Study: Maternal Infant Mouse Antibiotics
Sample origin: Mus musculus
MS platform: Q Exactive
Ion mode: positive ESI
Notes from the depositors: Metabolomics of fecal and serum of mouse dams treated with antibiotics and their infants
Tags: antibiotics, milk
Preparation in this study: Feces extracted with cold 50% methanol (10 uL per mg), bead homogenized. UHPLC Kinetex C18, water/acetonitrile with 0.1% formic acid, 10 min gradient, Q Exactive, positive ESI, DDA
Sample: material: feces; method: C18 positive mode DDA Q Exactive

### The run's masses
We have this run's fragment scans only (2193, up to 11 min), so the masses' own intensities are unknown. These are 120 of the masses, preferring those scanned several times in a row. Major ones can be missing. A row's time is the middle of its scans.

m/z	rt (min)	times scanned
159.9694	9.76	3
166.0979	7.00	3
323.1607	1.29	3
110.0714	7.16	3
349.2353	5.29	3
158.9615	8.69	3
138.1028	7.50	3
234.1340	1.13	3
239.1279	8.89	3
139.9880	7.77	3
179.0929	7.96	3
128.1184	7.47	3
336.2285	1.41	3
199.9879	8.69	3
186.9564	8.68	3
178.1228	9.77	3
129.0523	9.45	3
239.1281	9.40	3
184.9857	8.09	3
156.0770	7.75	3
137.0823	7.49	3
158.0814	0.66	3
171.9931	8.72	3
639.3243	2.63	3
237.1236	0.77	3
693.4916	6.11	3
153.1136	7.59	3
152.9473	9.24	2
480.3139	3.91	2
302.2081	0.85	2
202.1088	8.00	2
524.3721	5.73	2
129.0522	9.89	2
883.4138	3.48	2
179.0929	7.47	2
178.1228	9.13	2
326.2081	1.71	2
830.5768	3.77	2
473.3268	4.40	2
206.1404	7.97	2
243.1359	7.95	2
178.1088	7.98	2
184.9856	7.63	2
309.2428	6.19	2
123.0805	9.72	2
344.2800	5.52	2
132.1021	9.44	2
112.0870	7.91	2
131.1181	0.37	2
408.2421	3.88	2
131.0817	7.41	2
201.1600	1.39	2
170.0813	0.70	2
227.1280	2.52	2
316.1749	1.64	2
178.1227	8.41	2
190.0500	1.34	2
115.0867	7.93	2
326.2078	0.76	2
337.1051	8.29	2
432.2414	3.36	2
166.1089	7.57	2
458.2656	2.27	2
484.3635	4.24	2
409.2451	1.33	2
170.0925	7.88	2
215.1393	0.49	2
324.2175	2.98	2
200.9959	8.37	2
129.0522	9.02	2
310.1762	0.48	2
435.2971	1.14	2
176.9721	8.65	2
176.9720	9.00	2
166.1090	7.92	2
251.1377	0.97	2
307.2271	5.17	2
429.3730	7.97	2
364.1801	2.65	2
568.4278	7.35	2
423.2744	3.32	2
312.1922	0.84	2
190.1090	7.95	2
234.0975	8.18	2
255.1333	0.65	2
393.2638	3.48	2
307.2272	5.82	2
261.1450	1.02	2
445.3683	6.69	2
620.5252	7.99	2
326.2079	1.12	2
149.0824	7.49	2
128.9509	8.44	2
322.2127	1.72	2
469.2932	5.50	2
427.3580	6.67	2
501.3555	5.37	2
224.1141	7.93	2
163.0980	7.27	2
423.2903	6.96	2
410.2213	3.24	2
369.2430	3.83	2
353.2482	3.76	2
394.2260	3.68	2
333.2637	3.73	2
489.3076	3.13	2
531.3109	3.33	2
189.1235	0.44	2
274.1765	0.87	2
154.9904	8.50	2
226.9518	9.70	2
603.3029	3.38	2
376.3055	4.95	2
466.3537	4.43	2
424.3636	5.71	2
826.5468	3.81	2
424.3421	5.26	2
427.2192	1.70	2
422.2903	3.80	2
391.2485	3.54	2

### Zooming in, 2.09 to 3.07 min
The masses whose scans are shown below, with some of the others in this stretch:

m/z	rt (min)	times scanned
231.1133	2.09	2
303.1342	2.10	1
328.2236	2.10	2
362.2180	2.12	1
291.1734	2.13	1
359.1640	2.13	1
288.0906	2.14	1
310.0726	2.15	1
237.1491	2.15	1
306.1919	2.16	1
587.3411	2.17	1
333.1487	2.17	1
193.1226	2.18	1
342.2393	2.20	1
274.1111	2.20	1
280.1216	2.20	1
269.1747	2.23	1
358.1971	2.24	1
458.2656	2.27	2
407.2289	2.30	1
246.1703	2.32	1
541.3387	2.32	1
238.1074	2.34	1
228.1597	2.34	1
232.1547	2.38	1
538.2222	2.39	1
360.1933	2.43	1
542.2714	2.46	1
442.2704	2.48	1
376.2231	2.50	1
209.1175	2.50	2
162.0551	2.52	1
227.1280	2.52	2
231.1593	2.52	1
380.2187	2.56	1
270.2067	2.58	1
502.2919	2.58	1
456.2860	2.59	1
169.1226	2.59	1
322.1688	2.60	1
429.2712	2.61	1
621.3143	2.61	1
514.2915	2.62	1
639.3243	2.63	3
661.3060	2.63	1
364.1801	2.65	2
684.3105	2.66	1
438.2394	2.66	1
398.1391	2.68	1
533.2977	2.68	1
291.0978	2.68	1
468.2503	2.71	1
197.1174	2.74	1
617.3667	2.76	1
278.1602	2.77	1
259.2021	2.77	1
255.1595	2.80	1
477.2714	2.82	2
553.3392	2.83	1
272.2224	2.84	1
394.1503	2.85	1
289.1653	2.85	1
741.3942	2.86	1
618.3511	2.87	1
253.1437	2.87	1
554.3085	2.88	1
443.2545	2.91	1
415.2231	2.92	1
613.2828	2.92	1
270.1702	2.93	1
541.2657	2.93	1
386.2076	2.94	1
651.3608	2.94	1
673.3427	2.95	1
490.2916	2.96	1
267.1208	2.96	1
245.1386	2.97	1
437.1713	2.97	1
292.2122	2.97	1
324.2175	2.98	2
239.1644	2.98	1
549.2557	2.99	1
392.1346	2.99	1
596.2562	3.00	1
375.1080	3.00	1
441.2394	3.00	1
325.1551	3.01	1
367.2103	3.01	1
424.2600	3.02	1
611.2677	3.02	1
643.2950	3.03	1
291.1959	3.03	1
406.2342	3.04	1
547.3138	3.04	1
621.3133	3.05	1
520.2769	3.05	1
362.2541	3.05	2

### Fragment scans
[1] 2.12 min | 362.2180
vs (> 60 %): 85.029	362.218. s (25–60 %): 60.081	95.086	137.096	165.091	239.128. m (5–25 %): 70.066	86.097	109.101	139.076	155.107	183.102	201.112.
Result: [M+H]+ of CAR 10:1;O3, C17H31NO7.
Peak formulas, by exact mass:
  60.081 C3H10N+
  70.066 C4H8N+
  85.029 C4H5O2+
  86.097 C5H12N+
  95.086 C7H11+
  109.101 C8H13+
  137.096 C9H13O+
  139.076 C8H11O2+
  155.107 C9H15O2+
  165.091 C10H13O2+
  183.102 C10H15O3+ (C7H17NO4 lost)
  201.112 C10H17O4+ (C7H15NO3 lost)
  362.218 precursor

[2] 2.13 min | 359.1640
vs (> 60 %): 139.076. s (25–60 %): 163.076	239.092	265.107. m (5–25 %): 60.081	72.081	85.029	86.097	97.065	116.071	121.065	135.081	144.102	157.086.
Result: Ion formula probably C16H27N2O5S+.
Peak formulas, by exact mass:
  60.081 C3H10N+
  72.081 C4H10N+
  85.029 C4H5O2+
  86.097 C5H12N+
  97.065 C6H9O+
  116.071 C5H10NO2+
  121.065 C8H9O+
  135.081 C9H11O+
  139.076 C8H11O2+
  144.102 C7H14NO2+
  157.086 C8H13O3+
  163.076 C10H11O2+ (C6H16N2O3S lost)
  239.092 C12H15O5+ (C4H12N2S lost)
  265.107 C14H17O5+
Candidates for C16H26N2O5S [M+H]+, with the chance of each:
  15% Cilastatin, CC1(C)CC1C(=O)NC(=CCCCCSCC(N)C(=O)O)C(=O)O
  85% none of these

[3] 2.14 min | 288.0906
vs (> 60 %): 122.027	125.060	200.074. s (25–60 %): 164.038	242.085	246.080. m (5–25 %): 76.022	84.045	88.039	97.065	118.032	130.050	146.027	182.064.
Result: Ion C12H18NO5S+, likely [M+H]+ of C12H17NO5S; structure open.
Peak formulas, by exact mass:
  76.022 C2H6NS+
  84.045 C4H6NO+
  88.039 C3H6NO2+
  97.065 C6H9O+ (C6H9NO4S lost)
  118.032 C4H8NOS+ (C8H10O4 lost)
  122.027 C3H8NO2S+ (C9H10O3 lost)
  125.060 C7H9O2+ (C5H9NO3S lost)
  130.050 C5H8NO3+ (C7H10O2S lost)
  146.027 C5H8NO2S+ (C7H10O3 lost)
  164.038 C5H10NO3S+ (C7H8O2 lost)
  182.064 C9H12NOS+ (C3H6O4 lost)
  200.074 C9H14NO2S+ (C3H4O3 lost)
  242.085 C11H16NO3S+ (CH2O2 lost)
  246.080 C10H16NO4S+ (C2H2O lost)

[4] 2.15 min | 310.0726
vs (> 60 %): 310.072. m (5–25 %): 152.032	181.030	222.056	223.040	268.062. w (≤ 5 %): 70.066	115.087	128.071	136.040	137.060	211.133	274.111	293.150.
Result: Appears at about the same time as scan 3, and together they fit one molecule, C12H17NO5S, as [M+H]+ there and [M+Na]+ here. So this ion is probably C12H17NNaO5S+.
Peak formulas, by exact mass:
  70.066 C4H8N+
  128.071 C6H10NO2+ (C6H7NaO3S lost)
  136.040 C7H6NO2+ (C5H11NaO3S lost)
  137.060 C8H9O2+ (C4H8NNaO3S lost)
  152.032 C5H7NNaO3+ (C7H10O2S lost)
  181.030 C7H10NaO2S+ (C5H7NO3 lost)
  222.056 C9H13NNaO2S+ (C3H4O3 lost)
  223.040 C9H12NaO3S+ (C3H5NO2 lost)
  268.062 C10H15NNaO4S+ (C2H2O lost)
  310.072 precursor

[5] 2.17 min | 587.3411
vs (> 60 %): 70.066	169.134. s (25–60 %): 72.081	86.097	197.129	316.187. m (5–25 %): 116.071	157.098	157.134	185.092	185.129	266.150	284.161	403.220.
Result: Ion C26H47N6O9+, likely [M+H]+ of C26H46N6O9; structure open. Class: Polypeptides.
Peak formulas, by exact mass:
  70.066 C4H8N+
  72.081 C4H10N+
  86.097 C5H12N+
  116.071 C5H10NO2+
  157.098 C7H13N2O2+
  157.134 C8H17N2O+
  169.134 C9H17N2O+
  185.092 C8H13N2O3+
  185.129 C9H17N2O2+
  197.129 C10H17N2O2+
  266.150 C13H20N3O3+
  284.161 C13H22N3O4+
  316.187 C14H26N3O5+
  403.220 C17H31N4O7+ (C9H16N2O2 lost)

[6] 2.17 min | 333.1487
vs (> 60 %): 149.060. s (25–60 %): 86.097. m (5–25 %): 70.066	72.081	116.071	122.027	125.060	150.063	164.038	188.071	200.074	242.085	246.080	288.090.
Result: Ion formula probably C14H25N2O5S+.
Peak formulas, by exact mass:
  70.066 C4H8N+
  72.081 C4H10N+
  86.097 C5H12N+
  116.071 C5H10NO2+
  122.027 C3H8NO2S+
  125.060 C7H9O2+
  149.060 C9H9O2+
  164.038 C5H10NO3S+ (C9H15NO2 lost)
  188.071 C11H10NO2+
  200.074 C9H14NO2S+ (C5H11NO3 lost)
  242.085 C11H16NO3S+ (C3H9NO2 lost)
  246.080 C10H16NO4S+ (C4H9NO lost)
  288.090 C12H18NO5S+ (C2H7N lost)

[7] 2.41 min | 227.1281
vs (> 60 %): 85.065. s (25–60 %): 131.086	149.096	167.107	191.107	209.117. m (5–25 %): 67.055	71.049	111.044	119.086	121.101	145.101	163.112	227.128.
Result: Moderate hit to 12-hydroxyjasmonic acid, O=C(O)CC1CCC(=O)C1CC=CCCO; C12H18O4 as [M+H]+. The formula is firmer than the structure.
Peak formulas, by exact mass:
  67.055 C5H7+ (C7H12O4 lost)
  71.049 C4H7O+ (C8H12O3 lost)
  85.065 C5H9O+ (C7H10O3 lost)
  111.044 C6H7O2+ (C6H12O2 lost)
  119.086 C9H11+ (C3H8O4 lost)
  131.086 C10H11+
  145.101 C11H13+
  149.096 C10H13O+ (C2H6O3 lost)
  163.112 C11H15O+ (CH2O2 + H2O lost)
  167.107 C10H15O2+ (C2H4O2 lost)
  191.107 C12H15O2+ (2 H2O lost)
  209.117 C12H17O3+ (H2O lost)
  227.128 precursor

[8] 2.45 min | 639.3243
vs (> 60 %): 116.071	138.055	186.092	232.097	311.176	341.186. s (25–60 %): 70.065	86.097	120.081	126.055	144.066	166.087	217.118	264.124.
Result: Ion C30H47N4O11+, likely [M+H]+ of C30H46N4O11; structure open.
Peak formulas, by exact mass:
  70.065 C4H8N+
  86.097 C5H12N+
  116.071 C5H10NO2+
  120.081 C8H10N+
  126.055 C6H8NO2+
  138.055 C7H8NO2+
  144.066 C6H10NO3+
  166.087 C9H12NO2+
  186.092 C12H12NO+
  217.118 C9H17N2O4+
  232.097 C13H14NO3+
  264.124 C14H18NO4+
  311.176 C19H23N2O2+
  341.186 C20H25N2O3+
Candidates for C30H46N4O11 [M+H]+, with the chance of each:
  11% CC(C)CC(NC(=O)C(Cc1ccccc1)NCC(=O)C(O)C(O)C(O)CO)C(=O)NC(C(=O)N1CCCC1C(=O)O)C(C)O (in silico)
  89% none of these

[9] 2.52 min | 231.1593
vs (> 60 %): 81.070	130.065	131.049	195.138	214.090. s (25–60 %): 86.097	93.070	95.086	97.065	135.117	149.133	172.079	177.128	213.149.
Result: Losses from the precursor: H2O to 213.149, 2 H2O to 195.138, 3 H2O to 177.128. Small ions: 130.065 C9H8N+, 97.065 C6H9O+, 95.086 C7H11+, 86.097 C5H12N+, 81.070 C6H9+. Often a marker: 130.065 (indole methylene), 86.097 (leucine or isoleucine immonium); isomers are possible. No formula scored well. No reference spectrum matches.

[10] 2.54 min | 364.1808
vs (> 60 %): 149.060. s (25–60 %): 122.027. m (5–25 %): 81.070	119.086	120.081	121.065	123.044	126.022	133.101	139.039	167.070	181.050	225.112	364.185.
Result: Small ions: 139.039 C7H7O3+, 133.101 C10H13+, 123.044 C7H7O2+, 121.065 C8H9O+, 120.081 C8H10N+, 119.086 C9H11+, 81.070 C6H9+. No formula scored well. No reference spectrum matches.

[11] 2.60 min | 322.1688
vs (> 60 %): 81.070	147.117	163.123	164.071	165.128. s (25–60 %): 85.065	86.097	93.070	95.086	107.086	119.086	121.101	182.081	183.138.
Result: Small ions: 165.128 C11H17O+, 163.123 C10H15N2+, 147.117 C11H15+, 119.086 C9H11+, 107.086 C8H11+, 95.086 C7H11+, 93.070 C7H9+, 86.097 C5H12N+, 85.065 C5H9O+, 81.070 C6H9+. Often a marker: 86.097 (leucine or isoleucine immonium); isomers are possible. Ranked ion formulas (unconfirmed): C14H28NO5S+ 0.23. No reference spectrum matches.

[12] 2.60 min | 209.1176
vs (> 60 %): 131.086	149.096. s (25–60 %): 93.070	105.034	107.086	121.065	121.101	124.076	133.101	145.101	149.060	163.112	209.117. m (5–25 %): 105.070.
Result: Appears at about the same time as scan 7, and together they fit one molecule, C12H18O4, as [M+H]+ there and [M+H-H2O]+ here. Tentatively 12-hydroxyjasmonic acid, O=C(O)CC1CCC(=O)C1CC=CCCO or a related isomer (C12H18O4, [M+H-H2O]+).
Peak formulas, by exact mass:
  93.070 C7H9+ (C5H8O3 lost)
  105.034 C7H5O+ (C5H12O2 lost)
  105.070 C8H9+ (C4H8O3 lost)
  107.086 C8H11+ (C4H6O3 lost)
  121.065 C8H9O+ (C4H8O2 lost)
  131.086 C10H11+ (C2H6O3 lost)
  133.101 C10H13+ (C2H4O3 lost)
  145.101 C11H13+ (CH2O2 + H2O lost)
  149.060 C9H9O2+ (C3H8O lost)
  149.096 C10H13O+ (C2H4O2 lost)
  163.112 C11H15O+ (CH2O2 lost)
  209.117 precursor
Candidates for C12H18O4 [M+H-H2O]+, with the chance of each:
  22% 12-hydroxyjasmonic acid, O=C(O)CC1CCC(=O)C1CC=CCCO
  6% 4'-hydroxyjasmonic acid, CC(O)C=CCC1C(=O)CCC1CC(=O)O
  72% none of these

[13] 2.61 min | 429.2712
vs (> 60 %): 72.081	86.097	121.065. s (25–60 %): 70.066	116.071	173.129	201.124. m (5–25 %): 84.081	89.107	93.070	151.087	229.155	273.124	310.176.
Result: Ion formula probably C20H37N4O6+.
Peak formulas, by exact mass:
  70.066 C4H8N+
  72.081 C4H10N+
  84.081 C5H10N+
  86.097 C5H12N+
  89.107 C4H13N2+
  93.070 C7H9+
  116.071 C5H10NO2+
  121.065 C8H9O+
  151.087 C8H11N2O+
  173.129 C8H17N2O2+
  201.124 C9H17N2O3+
  229.155 C11H21N2O3+
  310.176 C15H24N3O4+ (C5H13NO2 lost)

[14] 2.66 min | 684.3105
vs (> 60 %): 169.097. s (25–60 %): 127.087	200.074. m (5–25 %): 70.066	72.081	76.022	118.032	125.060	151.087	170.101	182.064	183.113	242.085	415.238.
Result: Small ions: 169.097 C8H13N2O2+, 151.087 C8H11N2O+, 127.087 C6H11N2O+, 125.060 C7H9O2+, 72.081 C4H10N+, 70.066 C4H8N+. No formula scored well. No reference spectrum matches.

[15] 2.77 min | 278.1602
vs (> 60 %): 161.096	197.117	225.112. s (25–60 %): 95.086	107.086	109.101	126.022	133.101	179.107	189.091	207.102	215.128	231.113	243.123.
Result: The ion is C12H24NO6+.
Peak formulas, by exact mass:
  95.086 C7H11+ (C5H13NO6 lost)
  107.086 C8H11+
  109.101 C8H13+ (C4H11NO6 lost)
  133.101 C10H13+
  161.096 C11H13O+
  179.107 C11H15O2+
  189.091 C12H13O2+
  197.117 C11H17O3+
  207.102 C12H15O3+
  215.128 C11H19O4+ (CH5NO2 lost)
  225.112 C12H17O4+ (2 H2O + NH3 lost)
  243.123 C12H19O5+ (H2O + NH3 lost)

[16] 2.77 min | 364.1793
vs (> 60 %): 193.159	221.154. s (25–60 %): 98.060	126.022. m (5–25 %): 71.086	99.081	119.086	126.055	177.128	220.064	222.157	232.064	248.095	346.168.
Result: Ion C16H30NO6S+, likely [M+H]+ of C16H29NO6S; structure open.
Peak formulas, by exact mass:
  71.086 C5H11+
  98.060 C5H8NO+
  99.081 C6H11O+
  119.086 C9H11+
  126.022 C2H8NO3S+
  126.055 C6H8NO2+
  177.128 C12H17O+
  193.159 C13H21O+ (C3H9NO5S lost)
  220.064 C8H14NO4S+ (C8H16O2 lost)
  221.154 C14H21O2+
  232.064 C9H14NO4S+ (C7H16O2 lost)
  248.095 C10H18NO4S+ (C6H12O2 lost)
  346.168 C16H28NO5S+ (H2O lost)
Candidates for C16H29NO6S [M+H]+, with the chance of each:
  15% CCCCCC(=O)CCC(=O)CCCCC(=O)NCCS(=O)(=O)O (in silico)
  3% CCCCCC(=O)CCCC(=O)CCCC(=O)NCCS(=O)(=O)O (in silico)
  82% none of these

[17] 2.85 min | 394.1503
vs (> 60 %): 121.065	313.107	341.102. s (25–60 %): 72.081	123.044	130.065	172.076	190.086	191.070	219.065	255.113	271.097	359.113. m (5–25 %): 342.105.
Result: The ion is C19H24NO8+.
Peak formulas, by exact mass:
  121.065 C8H9O+
  123.044 C7H7O2+
  172.076 C11H10NO+
  190.086 C11H12NO2+
  191.070 C11H11O3+
  219.065 C12H11O4+ (C7H13NO4 lost)
  271.097 C16H15O4+ (C3H9NO4 lost)
  313.107 C18H17O5+
  341.102 C19H17O6+ (2 H2O + NH3 lost)
  359.113 C19H19O7+ (H2O + NH3 lost)

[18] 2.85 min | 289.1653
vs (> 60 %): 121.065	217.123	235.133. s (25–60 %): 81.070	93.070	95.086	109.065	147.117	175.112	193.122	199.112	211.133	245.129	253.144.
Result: Ion C14H25O6+, likely [M+H]+ of C14H24O6; structure open.
Peak formulas, by exact mass:
  81.070 C6H9+
  93.070 C7H9+ (C7H16O6 lost)
  95.086 C7H11+ (C7H14O6 lost)
  109.065 C7H9O+ (C7H16O5 lost)
  121.065 C8H9O+
  147.117 C11H15+
  175.112 C12H15O+
  193.122 C12H17O2+
  199.112 C14H15O+
  211.133 C12H19O3+ (C2H6O3 lost)
  217.123 C14H17O2+
  235.133 C14H19O3+ (3 H2O lost)
  253.144 C14H21O4+ (2 H2O lost)
Candidates for C14H24O6 [M+H]+, with the chance of each:
  30% 3,10-dihydroxy-4,9-dimethyldodec-6-enedioic acid, CC(CC=CCC(C)C(O)CC(=O)O)C(O)CC(=O)O
  70% none of these

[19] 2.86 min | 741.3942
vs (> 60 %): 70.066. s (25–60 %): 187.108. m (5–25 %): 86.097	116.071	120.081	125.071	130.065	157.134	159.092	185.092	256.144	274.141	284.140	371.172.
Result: The ion is C36H53N8O9+. Class: Polypeptides.
Peak formulas, by exact mass:
  70.066 C4H8N+
  86.097 C5H12N+
  116.071 C5H10NO2+
  120.081 C8H10N+
  125.071 C6H9N2O+
  130.065 C9H8N+
  157.134 C8H17N2O+
  159.092 C10H11N2+
  185.092 C8H13N2O3+
  187.108 C8H15N2O3+
  256.144 C15H18N3O+
  284.140 C16H18N3O2+
  371.172 C19H23N4O4+

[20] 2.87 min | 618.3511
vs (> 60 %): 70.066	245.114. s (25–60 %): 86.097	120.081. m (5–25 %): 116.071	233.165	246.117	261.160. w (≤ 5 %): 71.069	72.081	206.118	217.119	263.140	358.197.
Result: Ion C31H48N5O8+, likely [M+H]+ of C31H47N5O8; structure open.
Peak formulas, by exact mass:
  70.066 C4H8N+
  72.081 C4H10N+
  86.097 C5H12N+
  116.071 C5H10NO2+
  120.081 C8H10N+
  233.165 C14H21N2O+
  245.114 C10H17N2O5+
  261.160 C15H21N2O2+
  358.197 C16H28N3O6+

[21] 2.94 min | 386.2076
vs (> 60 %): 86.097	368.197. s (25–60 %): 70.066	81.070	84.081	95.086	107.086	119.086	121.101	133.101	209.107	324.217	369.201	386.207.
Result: Ion formula probably C21H28N3O4+.
Peak formulas, by exact mass:
  70.066 C4H8N+
  81.070 C6H9+
  84.081 C5H10N+
  86.097 C5H12N+
  95.086 C7H11+
  107.086 C8H11+
  119.086 C9H11+
  133.101 C10H13+
  209.107 C14H13N2+ (C7H15NO4 lost)
  368.197 C21H26N3O3+ (H2O lost)
  386.207 precursor

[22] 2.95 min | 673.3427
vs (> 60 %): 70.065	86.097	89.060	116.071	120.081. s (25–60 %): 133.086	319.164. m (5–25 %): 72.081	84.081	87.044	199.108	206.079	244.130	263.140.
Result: Ion formula probably C32H50N4NaO10+.
Peak formulas, by exact mass:
  70.065 C4H8N+
  72.081 C4H10N+
  84.081 C5H10N+
  86.097 C5H12N+
  87.044 C4H7O2+
  89.060 C4H9O2+
  116.071 C5H10NO2+
  120.081 C8H10N+
  133.086 C6H13O3+
  199.108 C9H15N2O3+
  206.079 C9H13NNaO3+
  244.130 C10H18N3O4+
  263.140 C14H19N2O3+
  319.164 C15H24N2NaO4+

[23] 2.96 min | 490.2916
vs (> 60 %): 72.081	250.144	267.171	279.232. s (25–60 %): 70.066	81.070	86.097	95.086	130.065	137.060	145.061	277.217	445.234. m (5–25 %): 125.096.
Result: Ion formula probably C26H40N3O6+.
Peak formulas, by exact mass:
  70.066 C4H8N+
  72.081 C4H10N+
  81.070 C6H9+
  86.097 C5H12N+
  95.086 C7H11+
  125.096 C8H13O+
  130.065 C9H8N+
  137.060 C8H9O2+
  145.061 C5H9N2O3+
  250.144 C14H20NO3+
  267.171 C14H23N2O3+
  277.217 C18H29O2+
  279.232 C18H31O2+
  445.234 C24H33N2O6+ (C2H7N lost)

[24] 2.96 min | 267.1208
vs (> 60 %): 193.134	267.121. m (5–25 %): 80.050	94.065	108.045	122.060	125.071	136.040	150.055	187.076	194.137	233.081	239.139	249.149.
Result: The ion is C12H20NaO5+. This ion alone may not settle the call. Much of the strong signal is not assigned to this ion.

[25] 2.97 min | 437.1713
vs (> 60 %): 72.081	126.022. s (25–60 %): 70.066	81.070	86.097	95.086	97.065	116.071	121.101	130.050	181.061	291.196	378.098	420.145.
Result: Losses from the precursor: NH3 to 420.145, C3H9N to 378.098. Small ions: 130.050 C5H8NO3+, 116.071 C5H10NO2+, 97.065 C6H9O+, 95.086 C7H11+, 86.097 C5H12N+, 81.070 C6H9+, 72.081 C4H10N+, 70.066 C4H8N+. Often a marker: 86.097 (leucine or isoleucine immonium), 70.066 (proline immonium); isomers are possible. Ranked ion formulas (unconfirmed): C16H29N4O8S+ 0.16. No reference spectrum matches.

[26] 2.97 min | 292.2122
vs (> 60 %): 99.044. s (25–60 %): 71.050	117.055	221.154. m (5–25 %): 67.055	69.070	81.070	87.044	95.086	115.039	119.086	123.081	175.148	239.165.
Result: Tentatively the lipid FA 14:1;O3 (C14H26O5, [M+NH4]+).
Peak formulas, by exact mass:
  67.055 C5H7+
  69.070 C5H9+
  71.050 C4H7O+
  81.070 C6H9+
  87.044 C4H7O2+
  95.086 C7H11+
  99.044 C5H7O2+
  115.039 C5H7O3+
  117.055 C5H9O3+ (C9H21NO2 lost)
  119.086 C9H11+
  123.081 C8H11O+
  175.148 C13H19+
  221.154 C14H21O2+
  239.165 C14H23O3+ (2 H2O + NH3 lost)

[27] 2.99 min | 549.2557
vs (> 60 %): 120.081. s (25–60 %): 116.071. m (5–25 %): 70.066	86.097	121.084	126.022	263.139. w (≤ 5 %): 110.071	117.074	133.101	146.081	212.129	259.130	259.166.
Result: Ion formula probably C26H37N4O9+.
Peak formulas, by exact mass:
  70.066 C4H8N+
  86.097 C5H12N+
  116.071 C5H10NO2+
  120.081 C8H10N+
  263.139 C14H19N2O3+

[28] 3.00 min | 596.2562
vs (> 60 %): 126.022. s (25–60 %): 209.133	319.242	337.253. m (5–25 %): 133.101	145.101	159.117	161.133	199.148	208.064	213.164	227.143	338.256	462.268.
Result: Ion C26H46NO10S2+, likely [M+H]+ of C26H45NO10S2; structure open. Class: Steroids and steroid derivatives.
Peak formulas, by exact mass:
  126.022 C2H8NO3S+
  133.101 C10H13+
  145.101 C11H13+
  159.117 C12H15+
  161.133 C12H17+
  199.148 C15H19+
  208.064 C7H14NO4S+
  209.133 C16H17+
  213.164 C16H21+
  227.143 C16H19O+
  319.242 C24H31+
  337.253 C24H33O+
Candidates for C26H45NO10S2 [M+H]+, with the chance of each:
  10% CC(CCC(=O)NCCS(=O)(=O)O)C1CCC2C3C(OS(=O)(=O)O)CC4CC(O)CCC4(C)C3CC(O)C12C
  7% 3-Sulfocholyltaurine, CC(CCC(=O)NCCS(=O)(=O)O)C1CCC2C3C(O)CC4CC(OS(=O)(=O)O)CCC4(C)C3CC(O)C12C
  83% none of these

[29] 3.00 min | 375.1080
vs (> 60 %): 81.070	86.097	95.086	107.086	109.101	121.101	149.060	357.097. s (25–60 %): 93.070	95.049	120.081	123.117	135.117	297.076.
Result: Losses from the precursor: H2O to 357.097. Small ions: 135.117 C10H15+, 123.117 C9H15+, 120.081 C8H10N+, 109.101 C8H13+, 107.086 C8H11+, 95.086 C7H11+, 95.049 C6H7O+, 93.070 C7H9+, 86.097 C5H12N+, 81.070 C6H9+. Often a marker: 120.081 (phenylalanine immonium), 86.097 (leucine or isoleucine immonium); isomers are possible. No formula scored well. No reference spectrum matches.

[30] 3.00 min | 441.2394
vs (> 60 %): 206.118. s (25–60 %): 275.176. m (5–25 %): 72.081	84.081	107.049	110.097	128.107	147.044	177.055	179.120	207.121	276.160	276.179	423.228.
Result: Ranked ion formulas (unconfirmed): C25H33N2O5+ 0.62. If right, neutral C25H32N2O5, [M+H]+. If C25H33N2O5+: fragments: 423.228 C25H31N2O4+, 276.160 C16H22NO3+, 275.176 C16H23N2O2+, 206.118 C12H16NO2+, 177.055 C10H9O3+, 147.044 C9H7O2+, 128.107 C7H14NO+, 110.097 C7H12N+, 107.049 C7H7O+, 84.081 C5H10N+, 72.081 C4H10N+. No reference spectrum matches.

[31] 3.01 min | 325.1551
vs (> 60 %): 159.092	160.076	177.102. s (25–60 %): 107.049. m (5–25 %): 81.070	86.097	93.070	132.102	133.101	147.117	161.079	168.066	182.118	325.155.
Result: [M+H]+ of C19H20N2O3; best candidate, uncertain: O=C(CCc1ccc(O)cc1)NCCc1c[nH]c2ccc(O)cc12. Class: Indoles and derivatives.
Peak formulas, by exact mass:
  81.070 C6H9+
  86.097 C5H12N+
  93.070 C7H9+
  107.049 C7H7O+
  132.102 C6H14NO2+ (C13H7NO lost)
  133.101 C10H13+ (C9H8N2O3 lost)
  147.117 C11H15+ (C8H6N2O3 lost)
  159.092 C10H11N2+ (C9H10O3 lost)
  160.076 C10H10NO+ (C9H11NO2 lost)
  168.066 C8H10NO3+ (C11H11N lost)
  177.102 C10H13N2O+ (C9H8O2 lost)
  182.118 C10H16NO2+ (C9H5NO lost)
  325.155 precursor
Candidates for C19H20N2O3 [M+H]+, with the chance of each:
  55% O=C(CCc1ccc(O)cc1)NCCc1c[nH]c2ccc(O)cc12
  45% none of these

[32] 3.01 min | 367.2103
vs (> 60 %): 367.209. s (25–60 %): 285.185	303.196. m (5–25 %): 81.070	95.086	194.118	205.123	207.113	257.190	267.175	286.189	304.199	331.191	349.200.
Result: Losses from the precursor: H2O to 349.200. Small ions: 95.086 C7H11+, 81.070 C6H9+. No formula scored well. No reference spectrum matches.

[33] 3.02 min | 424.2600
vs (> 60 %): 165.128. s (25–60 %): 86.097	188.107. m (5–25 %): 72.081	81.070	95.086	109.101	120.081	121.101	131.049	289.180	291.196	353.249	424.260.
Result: Ion C25H34N3O3+, likely [M+H]+ of C25H33N3O3; structure open. This scan alone may not settle the call.
Peak formulas, by exact mass:
  72.081 C4H10N+
  81.070 C6H9+
  86.097 C5H12N+
  95.086 C7H11+
  109.101 C8H13+
  120.081 C8H10N+
  131.049 C9H7O+
  165.128 C11H17O+
  188.107 C12H14NO+
  289.180 C18H25O3+ (C7H9N3 lost)
  291.196 C18H27O3+ (C7H7N3 lost)
  353.249 C24H33O2+ (CHN3O lost)
  424.260 precursor

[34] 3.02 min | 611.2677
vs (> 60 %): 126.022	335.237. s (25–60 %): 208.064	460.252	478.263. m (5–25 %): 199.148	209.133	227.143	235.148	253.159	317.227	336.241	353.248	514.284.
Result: Ion C26H47N2O10S2+, likely [M+NH4]+ of C26H43NO10S2; structure open.
Peak formulas, by exact mass:
  126.022 C2H8NO3S+
  199.148 C15H19+
  208.064 C7H14NO4S+
  227.143 C16H19O+
  514.284 C26H44NO7S+ (H3NO3S lost)

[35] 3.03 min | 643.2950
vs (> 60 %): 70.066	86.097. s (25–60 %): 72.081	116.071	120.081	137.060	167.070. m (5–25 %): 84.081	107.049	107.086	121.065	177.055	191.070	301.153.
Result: Ion C30H44N4NaO10+, likely [M+Na]+ of C30H44N4O10; structure open. This ion alone may not settle the call.
Peak formulas, by exact mass:
  70.066 C4H8N+
  72.081 C4H10N+
  84.081 C5H10N+
  86.097 C5H12N+
  107.049 C7H7O+
  107.086 C8H11+
  116.071 C5H10NO2+
  120.081 C8H10N+
  121.065 C8H9O+
  137.060 C8H9O2+
  167.070 C9H11O3+
  177.055 C10H9O3+
  191.070 C11H11O3+
  301.153 C15H22N2NaO3+

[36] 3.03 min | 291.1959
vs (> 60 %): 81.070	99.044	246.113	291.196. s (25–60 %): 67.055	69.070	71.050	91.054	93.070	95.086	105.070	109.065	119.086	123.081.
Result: Small ions: 123.081 C8H11O+, 119.086 C9H11+, 109.065 C7H9O+, 105.070 C8H9+, 99.044 C5H7O2+, 95.086 C7H11+, 93.070 C7H9+, 91.054 C7H7+, 81.070 C6H9+, 71.050 C4H7O+, 69.070 C5H9+, 67.055 C5H7+. Often a marker: 91.054 (benzyl or tropylium); isomers are possible. No formula scored well. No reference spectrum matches.

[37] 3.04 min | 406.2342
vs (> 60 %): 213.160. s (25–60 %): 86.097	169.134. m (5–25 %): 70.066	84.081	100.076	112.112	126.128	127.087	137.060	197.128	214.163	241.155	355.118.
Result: Ion C21H32N3O5+, likely [M+H]+ of C21H31N3O5; structure open.
Peak formulas, by exact mass:
  70.066 C4H8N+
  84.081 C5H10N+
  86.097 C5H12N+
  100.076 C5H10NO+
  112.112 C7H14N+
  126.128 C8H16N+
  127.087 C6H11N2O+
  137.060 C8H9O2+
  169.134 C9H17N2O+
  197.128 C10H17N2O2+
  213.160 C11H21N2O2+ (C10H11NO3 lost)
  241.155 C12H21N2O3+ (C9H11NO2 lost)

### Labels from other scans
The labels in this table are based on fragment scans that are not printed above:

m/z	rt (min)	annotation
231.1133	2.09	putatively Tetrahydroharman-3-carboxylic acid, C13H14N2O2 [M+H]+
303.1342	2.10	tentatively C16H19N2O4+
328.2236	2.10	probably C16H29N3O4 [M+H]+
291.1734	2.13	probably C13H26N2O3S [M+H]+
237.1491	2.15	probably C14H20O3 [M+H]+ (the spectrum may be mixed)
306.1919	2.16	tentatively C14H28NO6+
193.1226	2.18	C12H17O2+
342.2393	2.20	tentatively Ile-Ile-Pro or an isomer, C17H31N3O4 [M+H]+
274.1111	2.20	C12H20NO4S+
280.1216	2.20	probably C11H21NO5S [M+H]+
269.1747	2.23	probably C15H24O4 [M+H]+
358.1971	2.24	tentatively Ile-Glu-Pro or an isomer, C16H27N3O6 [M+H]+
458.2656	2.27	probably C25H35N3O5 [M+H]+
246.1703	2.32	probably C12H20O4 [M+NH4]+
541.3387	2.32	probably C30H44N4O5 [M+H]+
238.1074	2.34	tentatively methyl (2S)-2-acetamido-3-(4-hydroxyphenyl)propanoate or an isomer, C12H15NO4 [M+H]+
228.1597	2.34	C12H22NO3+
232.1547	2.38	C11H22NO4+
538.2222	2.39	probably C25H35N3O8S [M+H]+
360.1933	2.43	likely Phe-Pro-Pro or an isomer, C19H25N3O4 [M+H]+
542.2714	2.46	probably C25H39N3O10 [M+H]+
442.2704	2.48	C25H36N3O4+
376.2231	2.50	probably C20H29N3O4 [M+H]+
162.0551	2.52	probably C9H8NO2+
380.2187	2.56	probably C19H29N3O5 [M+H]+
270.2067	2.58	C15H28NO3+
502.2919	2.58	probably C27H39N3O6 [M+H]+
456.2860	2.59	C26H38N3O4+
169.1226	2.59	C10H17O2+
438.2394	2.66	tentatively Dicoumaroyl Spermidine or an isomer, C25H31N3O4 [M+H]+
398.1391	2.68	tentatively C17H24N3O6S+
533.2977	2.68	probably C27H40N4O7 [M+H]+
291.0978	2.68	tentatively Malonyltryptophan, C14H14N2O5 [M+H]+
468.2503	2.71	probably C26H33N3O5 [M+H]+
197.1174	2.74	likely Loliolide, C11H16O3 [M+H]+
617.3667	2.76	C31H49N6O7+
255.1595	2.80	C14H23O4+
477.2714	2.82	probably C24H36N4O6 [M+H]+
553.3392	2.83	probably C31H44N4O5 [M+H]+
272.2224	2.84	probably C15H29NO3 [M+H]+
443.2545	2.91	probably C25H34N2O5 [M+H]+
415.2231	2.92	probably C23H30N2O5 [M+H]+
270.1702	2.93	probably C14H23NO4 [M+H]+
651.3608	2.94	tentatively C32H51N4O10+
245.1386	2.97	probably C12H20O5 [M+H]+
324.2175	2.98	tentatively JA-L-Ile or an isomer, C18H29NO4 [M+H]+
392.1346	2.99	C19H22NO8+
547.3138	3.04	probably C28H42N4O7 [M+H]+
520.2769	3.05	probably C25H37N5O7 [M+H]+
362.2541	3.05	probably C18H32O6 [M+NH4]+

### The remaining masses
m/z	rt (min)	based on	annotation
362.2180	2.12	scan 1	CAR 10:1;O3, C17H31NO7 [M+H]+
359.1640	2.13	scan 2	tentatively C16H27N2O5S+
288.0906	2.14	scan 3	probably C12H17NO5S [M+H]+
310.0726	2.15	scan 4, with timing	probably [M+Na]+ of the molecule that gives 288.0906 (C12H17NO5S)
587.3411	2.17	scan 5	probably C26H46N6O9 [M+H]+
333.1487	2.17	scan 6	tentatively C14H25N2O5S+
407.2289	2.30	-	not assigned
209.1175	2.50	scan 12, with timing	probably [M+H-H2O]+ of the molecule that gives 227.1280 (tentatively 12-hydroxyjasmonic acid or an isomer)
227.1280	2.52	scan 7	tentatively 12-hydroxyjasmonic acid or an isomer, C12H18O4 [M+H]+
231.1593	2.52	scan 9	not assigned
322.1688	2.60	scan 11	not assigned
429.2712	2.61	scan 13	tentatively C20H37N4O6+
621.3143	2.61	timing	probably [M+H-H2O]+ of the molecule that gives 639.3243 (C30H46N4O11)
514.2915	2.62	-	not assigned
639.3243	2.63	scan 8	probably C30H46N4O11 [M+H]+
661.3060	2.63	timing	probably [M+Na]+ of the molecule that gives 639.3243 (C30H46N4O11)
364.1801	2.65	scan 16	probably C16H29NO6S [M+H]+
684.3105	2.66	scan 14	not assigned
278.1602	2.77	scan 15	C12H24NO6+
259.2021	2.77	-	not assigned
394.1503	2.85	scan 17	C19H24NO8+
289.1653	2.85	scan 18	probably C14H24O6 [M+H]+
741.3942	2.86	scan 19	C36H53N8O9+
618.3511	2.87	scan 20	probably C31H47N5O8 [M+H]+
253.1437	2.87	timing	probably [M+H-2H2O]+ of the molecule that gives 289.1653 (C14H24O6)
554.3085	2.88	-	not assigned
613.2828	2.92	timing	probably [M+NH4]+ of the molecule that gives 596.2562 (C26H45NO10S2)
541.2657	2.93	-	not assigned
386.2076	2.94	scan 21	tentatively C21H28N3O4+
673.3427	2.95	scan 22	tentatively C32H50N4NaO10+
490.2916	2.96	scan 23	tentatively C26H40N3O6+
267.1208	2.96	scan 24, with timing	probably [M+Na]+ of the molecule that gives 245.1386 (C12H20O5)
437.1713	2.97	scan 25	not assigned
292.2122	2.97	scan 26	tentatively FA 14:1;O3, C14H26O5 [M+NH4]+
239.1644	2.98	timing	probably [M+H-2H2O]+ of the molecule that gives 292.2122 (tentatively FA 14:1;O3)
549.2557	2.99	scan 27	tentatively C26H37N4O9+
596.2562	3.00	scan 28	probably C26H45NO10S2 [M+H]+
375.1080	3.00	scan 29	not assigned
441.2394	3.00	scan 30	not assigned
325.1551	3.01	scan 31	tentatively O=C(CCc1ccc(O)cc1)NCCc1c[nH]c2ccc(O)cc12, C19H20N2O3 [M+H]+
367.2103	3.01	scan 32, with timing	probably [M+Na]+ of the molecule that gives 362.2541 (C18H32O6)
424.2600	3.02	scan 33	probably C25H33N3O3 [M+H]+
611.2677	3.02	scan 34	probably C26H43NO10S2 [M+NH4]+
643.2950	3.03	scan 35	probably C30H44N4O10 [M+Na]+
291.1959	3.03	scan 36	not assigned
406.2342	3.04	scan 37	probably C21H31N3O5 [M+H]+
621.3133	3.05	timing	probably [M+H]+ of the molecule that gives 643.2950 (C30H44N4O10)

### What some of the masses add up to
- At 2.14 min, 2 masses probably come from one molecule, C12H17NO5S: 288.0906 [M+H]+ and 310.0726 [M+Na]+.
- At 2.52 min, 2 masses probably come from one molecule, tentatively 12-hydroxyjasmonic acid or an isomer (C12H18O4): 227.1280 [M+H]+ and 209.1175 [M+H-H2O]+.
- At 2.63 min, 3 masses probably come from one molecule, C30H46N4O11: 639.3243 [M+H]+, 661.3060 [M+Na]+ and 621.3143 [M+H-H2O]+.
- At 2.85 min, 2 masses probably come from one molecule, C14H24O6: 289.1653 [M+H]+ and 253.1437 [M+H-2H2O]+.
- At 2.97 min, 2 masses probably come from one molecule, C12H20O5: 245.1386 [M+H]+ and 267.1208 [M+Na]+.
- At 2.97 min, 2 masses probably come from one molecule, tentatively FA 14:1;O3 (C14H26O5): 292.2122 [M+NH4]+ and 239.1644 [M+H-2H2O]+.
- At 3.00 min, 2 masses probably come from one molecule, C26H45NO10S2: 596.2562 [M+H]+ and 613.2828 [M+NH4]+.
- At 3.03 min, 2 masses probably come from one molecule, C30H44N4O10: 643.2950 [M+Na]+ and 621.3133 [M+H]+.
- At 3.05 min, 2 masses probably come from one molecule, C18H32O6: 362.2541 [M+NH4]+ and 367.2103 [M+Na]+.